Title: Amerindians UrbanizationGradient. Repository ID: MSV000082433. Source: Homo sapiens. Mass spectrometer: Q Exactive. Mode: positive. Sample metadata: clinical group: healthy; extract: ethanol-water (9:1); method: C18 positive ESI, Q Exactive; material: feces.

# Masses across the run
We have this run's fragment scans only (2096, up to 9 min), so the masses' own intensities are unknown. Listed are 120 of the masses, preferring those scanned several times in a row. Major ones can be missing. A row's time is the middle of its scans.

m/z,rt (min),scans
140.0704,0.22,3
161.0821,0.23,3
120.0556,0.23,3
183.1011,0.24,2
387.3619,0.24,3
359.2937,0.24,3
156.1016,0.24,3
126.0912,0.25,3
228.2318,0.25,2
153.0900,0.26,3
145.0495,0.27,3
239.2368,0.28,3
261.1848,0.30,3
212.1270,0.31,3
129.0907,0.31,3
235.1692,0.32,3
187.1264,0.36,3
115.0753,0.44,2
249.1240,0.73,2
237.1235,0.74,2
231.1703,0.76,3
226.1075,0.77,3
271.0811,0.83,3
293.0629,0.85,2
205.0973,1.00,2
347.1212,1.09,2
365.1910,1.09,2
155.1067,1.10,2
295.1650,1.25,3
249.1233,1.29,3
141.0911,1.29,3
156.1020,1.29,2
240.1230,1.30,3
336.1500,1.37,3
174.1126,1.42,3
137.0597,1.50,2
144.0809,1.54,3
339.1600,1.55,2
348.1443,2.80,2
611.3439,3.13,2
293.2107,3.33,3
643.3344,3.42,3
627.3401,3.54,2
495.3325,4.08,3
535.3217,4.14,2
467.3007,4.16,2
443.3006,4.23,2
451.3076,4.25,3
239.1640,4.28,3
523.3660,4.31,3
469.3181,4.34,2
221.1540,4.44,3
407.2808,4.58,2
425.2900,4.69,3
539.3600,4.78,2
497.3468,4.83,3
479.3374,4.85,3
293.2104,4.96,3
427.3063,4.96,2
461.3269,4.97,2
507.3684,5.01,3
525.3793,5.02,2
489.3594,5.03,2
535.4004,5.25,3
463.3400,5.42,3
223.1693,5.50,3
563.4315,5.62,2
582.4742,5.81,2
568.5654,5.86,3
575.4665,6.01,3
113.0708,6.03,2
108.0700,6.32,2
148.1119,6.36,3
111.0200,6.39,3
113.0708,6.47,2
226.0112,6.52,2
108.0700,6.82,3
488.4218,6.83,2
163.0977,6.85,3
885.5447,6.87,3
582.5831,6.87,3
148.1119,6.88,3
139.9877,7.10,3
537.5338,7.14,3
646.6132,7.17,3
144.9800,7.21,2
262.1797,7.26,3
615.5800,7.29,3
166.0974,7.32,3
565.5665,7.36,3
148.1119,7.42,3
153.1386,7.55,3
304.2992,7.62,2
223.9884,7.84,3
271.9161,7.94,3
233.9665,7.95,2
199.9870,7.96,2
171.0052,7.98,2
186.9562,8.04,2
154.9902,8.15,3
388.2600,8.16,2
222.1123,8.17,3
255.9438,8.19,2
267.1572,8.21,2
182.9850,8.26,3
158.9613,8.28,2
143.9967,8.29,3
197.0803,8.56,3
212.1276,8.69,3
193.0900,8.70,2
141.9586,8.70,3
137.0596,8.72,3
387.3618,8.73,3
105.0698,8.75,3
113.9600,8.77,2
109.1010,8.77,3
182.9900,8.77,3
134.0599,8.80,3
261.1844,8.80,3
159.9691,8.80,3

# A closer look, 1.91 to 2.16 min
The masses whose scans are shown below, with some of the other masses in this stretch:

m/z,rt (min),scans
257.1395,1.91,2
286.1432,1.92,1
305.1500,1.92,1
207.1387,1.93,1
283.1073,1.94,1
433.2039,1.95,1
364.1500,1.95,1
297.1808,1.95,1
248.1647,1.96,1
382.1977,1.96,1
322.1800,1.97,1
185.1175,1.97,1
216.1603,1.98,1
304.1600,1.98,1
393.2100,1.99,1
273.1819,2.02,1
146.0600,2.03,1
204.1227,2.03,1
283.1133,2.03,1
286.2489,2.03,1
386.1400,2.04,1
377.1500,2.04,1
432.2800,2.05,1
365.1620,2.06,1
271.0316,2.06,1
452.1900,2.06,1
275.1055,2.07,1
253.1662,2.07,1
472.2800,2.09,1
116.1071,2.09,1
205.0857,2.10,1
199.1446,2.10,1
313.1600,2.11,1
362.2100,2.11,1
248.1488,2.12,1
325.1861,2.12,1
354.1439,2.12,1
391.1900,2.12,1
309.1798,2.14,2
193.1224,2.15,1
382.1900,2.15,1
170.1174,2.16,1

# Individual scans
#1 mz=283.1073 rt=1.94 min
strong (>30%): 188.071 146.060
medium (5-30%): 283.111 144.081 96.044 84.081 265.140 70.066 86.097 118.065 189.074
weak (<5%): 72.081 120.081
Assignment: Ion formula C16H15N2O3+; adduct and structure open. This scan alone may not settle the call.
Possible structures for C16H15N2O3 [M]+ (probability): 0.18 O=C(O)C(Cc1c[nH]c2ccccc12)[n+]1cccc(O)c1 (in silico); 0.82 not listed

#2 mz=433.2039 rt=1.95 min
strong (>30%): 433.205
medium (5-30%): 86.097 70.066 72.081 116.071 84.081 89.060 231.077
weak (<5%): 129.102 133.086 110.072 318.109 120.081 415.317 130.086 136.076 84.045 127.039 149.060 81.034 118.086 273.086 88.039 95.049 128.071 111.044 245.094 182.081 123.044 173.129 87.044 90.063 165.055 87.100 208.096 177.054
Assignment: Tentative composition C19H30N4NaO6+. Another ion of the same compound would help confirm this.

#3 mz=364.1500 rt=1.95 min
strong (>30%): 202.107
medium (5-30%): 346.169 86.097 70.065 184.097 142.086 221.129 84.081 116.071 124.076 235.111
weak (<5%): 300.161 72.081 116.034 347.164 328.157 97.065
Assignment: Small ions: 116.071 C5H10NO2+, 86.097 C5H12N+, 84.081 C5H10N+, 70.065 C4H8N+. Tentative formulas, best first: C17H22N3O6+, score 0.29. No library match.

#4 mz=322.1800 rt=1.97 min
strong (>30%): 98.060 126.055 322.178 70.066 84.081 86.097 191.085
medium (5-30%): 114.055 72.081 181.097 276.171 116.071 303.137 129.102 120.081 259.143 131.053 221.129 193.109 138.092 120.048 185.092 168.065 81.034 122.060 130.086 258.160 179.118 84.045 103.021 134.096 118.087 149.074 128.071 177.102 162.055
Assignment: Tentative formulas, best first: C21H24NO2+, score 0.79. If right, neutral C21H23NO2, [M+H]+. If C21H24NO2+: assigned product ions: 126.055 C6H8NO2+, 98.060 C5H8NO+, 84.081 C5H10N+, 70.066 C4H8N+. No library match.

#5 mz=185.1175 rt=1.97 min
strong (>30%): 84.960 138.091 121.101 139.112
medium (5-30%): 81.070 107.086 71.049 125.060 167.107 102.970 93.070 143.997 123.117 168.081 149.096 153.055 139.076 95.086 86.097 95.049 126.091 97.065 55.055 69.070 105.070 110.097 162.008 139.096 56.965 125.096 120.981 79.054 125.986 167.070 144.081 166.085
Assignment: Precursor loses H2O to 167.107, 2 H2O to 149.096, CH2O2 to 139.112, C2H6O to 139.076. Small ions: 123.117 C9H15+, 107.086 C8H11+, 95.086 C7H11+, 93.070 C7H9+, 81.070 C6H9+. No formula scored well. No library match.

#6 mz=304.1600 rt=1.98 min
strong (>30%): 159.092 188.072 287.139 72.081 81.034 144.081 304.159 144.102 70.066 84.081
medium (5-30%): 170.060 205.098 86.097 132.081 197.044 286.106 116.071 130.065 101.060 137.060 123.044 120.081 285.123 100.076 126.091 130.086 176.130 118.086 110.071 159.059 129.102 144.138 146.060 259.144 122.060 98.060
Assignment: Small ions: 116.071 C5H10NO2+, 86.097 C5H12N+, 84.081 C5H10N+, 72.081 C4H10N+, 70.066 C4H8N+. Often a marker: 86.097 (leucine or isoleucine immonium), 84.081 (lysine or pipecolate immonium), 70.066 (proline immonium); isomers are possible. No formula scored well. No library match.

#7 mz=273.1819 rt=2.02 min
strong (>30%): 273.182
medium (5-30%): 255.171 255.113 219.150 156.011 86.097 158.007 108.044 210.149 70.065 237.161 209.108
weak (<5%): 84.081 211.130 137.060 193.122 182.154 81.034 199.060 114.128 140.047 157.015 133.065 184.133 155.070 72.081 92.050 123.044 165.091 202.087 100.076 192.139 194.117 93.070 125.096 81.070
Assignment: Precursor loses H2O to 255.171, 2 H2O to 237.161, 3 H2O to 219.150. Small ions: 114.128 C7H16N+, 86.097 C5H12N+, 84.081 C5H10N+, 72.081 C4H10N+, 70.065 C4H8N+. Often a marker: 86.097 (leucine or isoleucine immonium), 84.081 (lysine or pipecolate immonium), 70.065 (proline immonium); isomers are possible. No formula scored well. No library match.

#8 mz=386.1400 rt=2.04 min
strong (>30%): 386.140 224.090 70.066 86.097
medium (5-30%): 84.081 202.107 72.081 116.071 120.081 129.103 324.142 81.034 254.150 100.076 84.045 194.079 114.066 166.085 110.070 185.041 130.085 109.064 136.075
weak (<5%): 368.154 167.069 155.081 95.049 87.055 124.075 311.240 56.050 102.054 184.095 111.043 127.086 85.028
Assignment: Precursor loses C6H10O5 to 224.090. Small ions: 116.071 C5H10NO2+, 86.097 C5H12N+, 84.081 C5H10N+, 72.081 C4H10N+, 70.066 C4H8N+. Often a marker: 86.097 (leucine or isoleucine immonium), 84.081 (lysine or pipecolate immonium), 70.066 (proline immonium); isomers are possible. No formula scored well. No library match.

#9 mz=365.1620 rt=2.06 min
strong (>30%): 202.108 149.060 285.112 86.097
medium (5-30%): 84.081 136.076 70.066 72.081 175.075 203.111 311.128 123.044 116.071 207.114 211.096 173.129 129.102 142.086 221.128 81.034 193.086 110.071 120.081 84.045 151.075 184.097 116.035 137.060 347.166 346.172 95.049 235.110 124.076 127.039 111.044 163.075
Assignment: Small ions: 116.071 C5H10NO2+, 86.097 C5H12N+, 84.081 C5H10N+, 72.081 C4H10N+, 70.066 C4H8N+. Often a marker: 86.097 (leucine or isoleucine immonium), 84.081 (lysine or pipecolate immonium), 70.066 (proline immonium); isomers are possible. No formula scored well. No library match.

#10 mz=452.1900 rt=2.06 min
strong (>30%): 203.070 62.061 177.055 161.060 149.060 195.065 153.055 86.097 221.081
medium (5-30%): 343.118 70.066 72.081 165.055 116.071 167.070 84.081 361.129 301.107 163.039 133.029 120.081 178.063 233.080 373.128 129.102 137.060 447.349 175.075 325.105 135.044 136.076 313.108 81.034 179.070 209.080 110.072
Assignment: Precursor loses C3H9NO2 to 361.129. Small ions: 116.071 C5H10NO2+, 86.097 C5H12N+, 72.081 C4H10N+, 70.066 C4H8N+, 62.061 C2H8NO+. Often a marker: 86.097 (leucine or isoleucine immonium), 70.066 (proline immonium); isomers are possible. Tentative formulas, best first: C22H30NO9+, score 0.29. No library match.

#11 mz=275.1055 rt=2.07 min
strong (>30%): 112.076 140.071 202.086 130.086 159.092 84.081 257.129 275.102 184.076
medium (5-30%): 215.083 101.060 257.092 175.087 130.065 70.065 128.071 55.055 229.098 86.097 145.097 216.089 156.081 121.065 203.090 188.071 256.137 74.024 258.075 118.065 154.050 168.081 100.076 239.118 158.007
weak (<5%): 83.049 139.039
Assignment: Small ions: 130.065 C9H8N+, 86.097 C5H12N+, 84.081 C5H10N+, 70.065 C4H8N+, 55.055 C4H7+. Often a marker: 130.065 (indole methylene), 84.081 (lysine or pipecolate immonium); isomers are possible. No formula scored well. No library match.

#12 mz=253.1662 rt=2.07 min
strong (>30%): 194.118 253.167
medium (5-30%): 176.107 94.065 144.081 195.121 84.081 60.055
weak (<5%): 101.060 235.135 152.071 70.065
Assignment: Assigned product ions: 194.118 C11H16NO2+, 176.107 C11H14NO+, 144.081 C10H10N+, 94.065 C6H8N+, 84.081 C5H10N+. Tentative composition C12H21N4O2+.

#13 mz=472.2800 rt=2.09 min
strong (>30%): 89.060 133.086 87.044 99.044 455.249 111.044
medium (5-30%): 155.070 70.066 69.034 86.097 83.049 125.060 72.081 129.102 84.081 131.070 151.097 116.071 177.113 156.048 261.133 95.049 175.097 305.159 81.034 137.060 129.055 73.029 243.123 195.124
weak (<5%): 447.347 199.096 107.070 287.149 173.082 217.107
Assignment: Small ions: 89.060 C4H9O2+, 87.044 C4H7O2+, 86.097 C5H12N+, 72.081 C4H10N+, 70.066 C4H8N+. Often a marker: 89.060 (polyethylene glycol unit), 70.066 (proline immonium); isomers are possible. No formula scored well. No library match.

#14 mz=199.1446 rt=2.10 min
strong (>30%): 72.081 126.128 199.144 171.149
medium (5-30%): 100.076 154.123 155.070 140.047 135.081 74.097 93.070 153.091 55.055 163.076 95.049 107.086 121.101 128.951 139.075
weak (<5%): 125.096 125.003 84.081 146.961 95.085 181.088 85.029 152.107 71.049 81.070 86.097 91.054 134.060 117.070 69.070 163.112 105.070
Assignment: Precursor loses CO to 171.149, CH3NO to 154.123. Assigned product ions: 171.149 C9H19N2O+, 126.128 C8H16N+, 72.081 C4H10N+. C10H19N2O2+; most likely C10H18N2O2 as [M+H]+. No structure assigned. Class: Carboxylic acids and derivatives.
Possible structures for C10H18N2O2 [M+H]+ (probability): 0.50 3,6-Diisopropylpiperazine-2,5-dione, CC(C)C1NC(=O)C(C(C)C)NC1=O; 0.50 not listed

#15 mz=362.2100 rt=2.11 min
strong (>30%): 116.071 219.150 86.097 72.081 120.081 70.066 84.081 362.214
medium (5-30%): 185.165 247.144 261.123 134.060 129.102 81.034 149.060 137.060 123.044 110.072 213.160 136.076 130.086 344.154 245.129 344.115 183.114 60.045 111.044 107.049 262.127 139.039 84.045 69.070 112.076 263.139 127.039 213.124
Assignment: C16H32N3O4S+; most likely C16H31N3O4S as [M+H]+. No structure assigned. This scan alone may not settle the call.

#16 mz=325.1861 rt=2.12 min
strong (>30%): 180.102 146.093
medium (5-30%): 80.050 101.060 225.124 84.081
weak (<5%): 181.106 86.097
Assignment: Small ions: 84.081 C5H10N+, 80.050 C5H6N+. Tentative formulas, best first: C15H25N4O4+, score 0.15. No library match.

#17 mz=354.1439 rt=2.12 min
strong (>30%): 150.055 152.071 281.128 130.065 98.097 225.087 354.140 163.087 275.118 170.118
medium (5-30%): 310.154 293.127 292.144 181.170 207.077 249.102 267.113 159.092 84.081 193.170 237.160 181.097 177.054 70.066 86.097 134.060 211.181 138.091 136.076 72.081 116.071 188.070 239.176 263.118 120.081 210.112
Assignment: Precursor loses CO2 to 310.154. Fragment formulas: 152.071 C8H10NO2+, 150.055 C8H8NO2+. C19H20N3O4+; most likely C19H19N3O4 as [M+H]+. No structure assigned.
Possible structures for C19H19N3O4 [M+H]+ (probability): 0.46 Cc1ncc(CO)c(C2NC(C(=O)O)Cc3c2[nH]c2ccccc32)c1O; 0.09 Cc1ncc(CO)c(C=NC(Cc2c[nH]c3ccccc23)C(=O)O)c1O; 0.03 O=C(O)C1=CC(=CC=NC(Cc2c[nH]c3ccccc23)C(=O)O)CCN1; 0.42 not listed

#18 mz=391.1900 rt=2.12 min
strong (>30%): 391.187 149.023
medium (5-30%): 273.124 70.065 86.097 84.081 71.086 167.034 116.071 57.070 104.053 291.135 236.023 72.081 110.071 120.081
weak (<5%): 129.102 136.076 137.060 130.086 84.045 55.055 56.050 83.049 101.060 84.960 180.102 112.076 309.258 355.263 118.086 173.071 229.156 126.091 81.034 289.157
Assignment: Small ions: 116.071 C5H10NO2+, 86.097 C5H12N+, 84.081 C5H10N+, 71.086 C5H11+, 70.065 C4H8N+. Often a marker: 86.097 (leucine or isoleucine immonium), 84.081 (lysine or pipecolate immonium), 70.065 (proline immonium); isomers are possible. Tentative formulas, best first: C17H31N2O6S+, score 0.46. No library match.

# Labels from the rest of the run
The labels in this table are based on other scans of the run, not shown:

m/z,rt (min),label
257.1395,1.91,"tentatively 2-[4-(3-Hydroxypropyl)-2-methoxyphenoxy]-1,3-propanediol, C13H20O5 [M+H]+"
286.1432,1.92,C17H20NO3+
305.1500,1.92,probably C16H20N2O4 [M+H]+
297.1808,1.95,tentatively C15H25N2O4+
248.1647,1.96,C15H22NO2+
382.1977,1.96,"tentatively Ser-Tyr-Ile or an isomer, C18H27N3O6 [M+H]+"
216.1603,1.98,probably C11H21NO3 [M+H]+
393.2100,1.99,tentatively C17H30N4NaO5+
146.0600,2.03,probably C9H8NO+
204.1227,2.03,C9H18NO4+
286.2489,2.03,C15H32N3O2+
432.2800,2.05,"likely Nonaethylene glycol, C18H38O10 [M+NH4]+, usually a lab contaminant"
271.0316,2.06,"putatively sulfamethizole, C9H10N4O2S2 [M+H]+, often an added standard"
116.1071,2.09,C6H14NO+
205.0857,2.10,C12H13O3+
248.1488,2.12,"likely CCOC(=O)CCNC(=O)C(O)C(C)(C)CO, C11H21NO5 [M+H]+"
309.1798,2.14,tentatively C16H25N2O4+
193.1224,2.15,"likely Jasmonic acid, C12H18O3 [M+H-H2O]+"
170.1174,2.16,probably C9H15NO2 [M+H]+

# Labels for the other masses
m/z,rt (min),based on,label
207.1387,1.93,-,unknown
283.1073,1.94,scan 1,probably C16H15N2O3+
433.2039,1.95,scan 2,tentatively C19H30N4NaO6+
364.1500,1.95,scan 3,unknown
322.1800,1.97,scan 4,unknown
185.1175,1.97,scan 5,unknown
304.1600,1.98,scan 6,unknown
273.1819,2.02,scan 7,unknown
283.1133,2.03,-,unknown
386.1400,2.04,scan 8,unknown
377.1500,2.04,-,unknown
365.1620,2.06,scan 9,unknown
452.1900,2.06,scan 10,unknown
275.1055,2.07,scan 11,unknown
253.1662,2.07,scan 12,tentatively C12H21N4O2+
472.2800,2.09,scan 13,unknown
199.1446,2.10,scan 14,probably C10H18N2O2 [M+H]+
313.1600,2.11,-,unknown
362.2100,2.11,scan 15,probably C16H31N3O4S [M+H]+
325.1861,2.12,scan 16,unknown
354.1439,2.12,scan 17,probably C19H19N3O4 [M+H]+
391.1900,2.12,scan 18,unknown
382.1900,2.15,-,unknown